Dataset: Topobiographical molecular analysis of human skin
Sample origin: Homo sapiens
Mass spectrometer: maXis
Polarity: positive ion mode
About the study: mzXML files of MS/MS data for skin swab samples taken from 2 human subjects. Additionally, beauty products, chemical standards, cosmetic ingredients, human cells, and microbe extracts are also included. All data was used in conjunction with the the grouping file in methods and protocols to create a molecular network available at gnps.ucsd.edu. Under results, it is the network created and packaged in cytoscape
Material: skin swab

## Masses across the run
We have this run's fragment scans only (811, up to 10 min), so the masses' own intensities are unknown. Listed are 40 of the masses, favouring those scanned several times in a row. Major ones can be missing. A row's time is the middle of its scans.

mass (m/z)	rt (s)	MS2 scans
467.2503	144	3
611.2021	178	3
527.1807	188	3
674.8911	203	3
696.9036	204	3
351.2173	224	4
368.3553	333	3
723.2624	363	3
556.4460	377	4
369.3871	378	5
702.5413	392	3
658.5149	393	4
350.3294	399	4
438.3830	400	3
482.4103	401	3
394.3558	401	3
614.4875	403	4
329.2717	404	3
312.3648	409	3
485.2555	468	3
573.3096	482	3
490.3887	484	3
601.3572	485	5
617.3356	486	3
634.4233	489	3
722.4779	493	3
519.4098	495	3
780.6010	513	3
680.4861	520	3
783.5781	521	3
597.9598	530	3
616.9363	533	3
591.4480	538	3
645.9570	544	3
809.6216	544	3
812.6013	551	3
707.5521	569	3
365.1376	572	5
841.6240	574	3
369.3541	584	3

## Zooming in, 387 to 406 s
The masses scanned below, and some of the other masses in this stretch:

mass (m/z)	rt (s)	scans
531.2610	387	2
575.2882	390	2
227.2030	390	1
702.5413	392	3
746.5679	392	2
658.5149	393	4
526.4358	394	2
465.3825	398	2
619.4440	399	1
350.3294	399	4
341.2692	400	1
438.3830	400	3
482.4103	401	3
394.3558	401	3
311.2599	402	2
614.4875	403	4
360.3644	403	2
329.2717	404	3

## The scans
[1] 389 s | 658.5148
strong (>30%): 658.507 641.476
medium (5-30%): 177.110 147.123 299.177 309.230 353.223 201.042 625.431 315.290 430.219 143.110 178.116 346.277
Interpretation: Best ion formula, uncertain: C33H72NO11+. This scan alone may not settle the call.

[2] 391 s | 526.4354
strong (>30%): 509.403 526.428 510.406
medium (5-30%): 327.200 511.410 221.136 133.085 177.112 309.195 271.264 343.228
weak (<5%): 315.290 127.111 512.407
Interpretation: Likely formula C27H56O8 ([M+NH4]+, ion C27H60NO8+). This scan alone may not settle the call. Estimated probability 0.71.
Candidates for C27H56O8 [M+NH4]+, with the chance of each: CCCCCCCCCCCCCOCCOCCOCCOCCOCCOCCOCCO (0.16) | CC(C)CCCCCCCCCCOCCOCCOCCOCCOCCOCCOCCO (0.12) | other (0.72)
Peak assignments: 526.428 = C27H60NO8+ precursor | 509.403 = C27H57O8+ | 327.200 = C14H31O8+ | 271.264 = C17H35O2+ | 127.111 = C8H15O+

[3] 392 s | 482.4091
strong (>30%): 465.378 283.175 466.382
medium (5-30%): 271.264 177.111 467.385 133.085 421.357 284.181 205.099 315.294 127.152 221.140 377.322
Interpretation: Likely formula C25H52O7 ([M+NH4]+, ion C25H56NO7+). This scan alone may not settle the call. Estimated probability 0.71.
Candidates for C25H52O7 [M+NH4]+, with the chance of each: CCCCCCCCCCCCCOCCOCCOCCOCCOCCOCCO (0.24) | CC(C)CCCCCCCCCCOCCOCCOCCOCCOCCOCCO (0.11) | other (0.65)
Peak assignments: 465.378 = C25H53O7+ | 377.322 = C21H45O5+ | 283.175 = C12H27O7+

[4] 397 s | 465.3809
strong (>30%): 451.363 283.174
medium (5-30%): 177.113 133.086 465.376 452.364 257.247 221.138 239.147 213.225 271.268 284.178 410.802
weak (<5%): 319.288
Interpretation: Comes out with scan 3, and together they fit one molecule, C25H52O7, as [M+NH4]+ there and [M+H]+ here. The ion is then C25H53O7+.
Candidates for C25H52O7 [M+H]+, with the chance of each: CCCCCCCCCCCCCOCCOCCOCCOCCOCCOCCO (0.22) | CCCCCCCCC(CCCC)OCCOCCOCCOCCOCCOCCO (0.06) | CCCCCCCC(CCCCC)OCCOCCOCCOCCOCCOCCO (0.05) | CCCCCCC(CCCCC)COCCOCCOCCOCCOCCOCCO (0.03) | CC(C)CCCCCCCCCCOCCOCCOCCOCCOCCOCCO (0.03) | other (0.61)
Peak assignments: 465.376 = C25H53O7+ precursor | 451.363 = C24H51O7+ | 283.174 = C12H27O7+ | 257.247 = C16H33O2+ | 239.147 = C10H23O6+

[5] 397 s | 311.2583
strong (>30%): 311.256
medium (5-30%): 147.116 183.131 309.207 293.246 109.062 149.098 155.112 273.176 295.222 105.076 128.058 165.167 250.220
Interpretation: Best ion formula, uncertain: C19H35O3+. This scan alone may not settle the call.

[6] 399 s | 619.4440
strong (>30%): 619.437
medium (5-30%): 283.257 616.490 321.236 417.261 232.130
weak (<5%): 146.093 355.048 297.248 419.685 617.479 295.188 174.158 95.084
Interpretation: Best ion formula, uncertain: C31H64NaO10+. This ion alone may not settle the call.

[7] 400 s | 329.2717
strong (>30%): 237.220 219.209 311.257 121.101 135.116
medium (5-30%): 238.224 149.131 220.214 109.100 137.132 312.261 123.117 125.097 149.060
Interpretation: Likely the lipid MG 16:1 (C19H36O4, [M+H]+). Estimated probability 0.80.
Peak assignments: 311.257 = C19H35O3+ | 237.220 = C16H29O+ | 219.209 = C16H27+ | 149.131 = C11H17+ | 137.132 = C10H17+ | 135.116 = C10H15+ | 125.097 = C8H13O+ | 123.117 = C9H15+ | 121.101 = C9H13+ | 109.100 = C8H13+

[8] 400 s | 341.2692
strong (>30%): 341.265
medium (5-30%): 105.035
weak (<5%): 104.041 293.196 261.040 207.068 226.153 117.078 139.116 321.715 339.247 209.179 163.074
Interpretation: Best ion formula, uncertain: C20H37O4+. This ion alone may not settle the call.

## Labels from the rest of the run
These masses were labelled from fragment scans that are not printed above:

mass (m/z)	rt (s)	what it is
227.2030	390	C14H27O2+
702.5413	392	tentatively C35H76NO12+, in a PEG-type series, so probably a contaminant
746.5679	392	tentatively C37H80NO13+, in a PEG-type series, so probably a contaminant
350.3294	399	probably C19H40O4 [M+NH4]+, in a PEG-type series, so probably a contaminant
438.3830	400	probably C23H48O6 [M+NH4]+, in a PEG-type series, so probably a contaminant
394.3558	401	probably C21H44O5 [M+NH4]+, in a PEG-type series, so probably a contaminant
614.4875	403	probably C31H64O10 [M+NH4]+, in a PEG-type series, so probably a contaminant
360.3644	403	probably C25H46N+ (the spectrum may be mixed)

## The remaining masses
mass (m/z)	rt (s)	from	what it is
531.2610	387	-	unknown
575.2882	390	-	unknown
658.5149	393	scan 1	tentatively C33H72NO11+, in a PEG-type series, so probably a contaminant
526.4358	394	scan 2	probably C27H56O8 [M+NH4]+, in a PEG-type series, so probably a contaminant
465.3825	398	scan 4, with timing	probably [M+H]+ of the molecule that gives 482.4103 (C25H52O7), in a PEG-type series, so probably a contaminant
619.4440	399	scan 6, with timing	probably [M+Na]+ of the molecule that gives 614.4875 (C31H64O10), in a PEG-type series, so probably a contaminant
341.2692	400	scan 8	tentatively C20H37O4+
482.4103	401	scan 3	probably C25H52O7 [M+NH4]+, in a PEG-type series, so probably a contaminant
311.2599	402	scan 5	tentatively C19H35O3+
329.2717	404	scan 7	likely MG 16:1, C19H36O4 [M+H]+

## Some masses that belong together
- At 401 s, 2 masses probably come from one molecule, C25H52O7, in a PEG-type series, so probably a contaminant: 482.4103 [M+NH4]+ and 465.3825 [M+H]+.
- At 403 s, 2 masses probably come from one molecule, C31H64O10, in a PEG-type series, so probably a contaminant: 614.4875 [M+NH4]+ and 619.4440 [M+Na]+.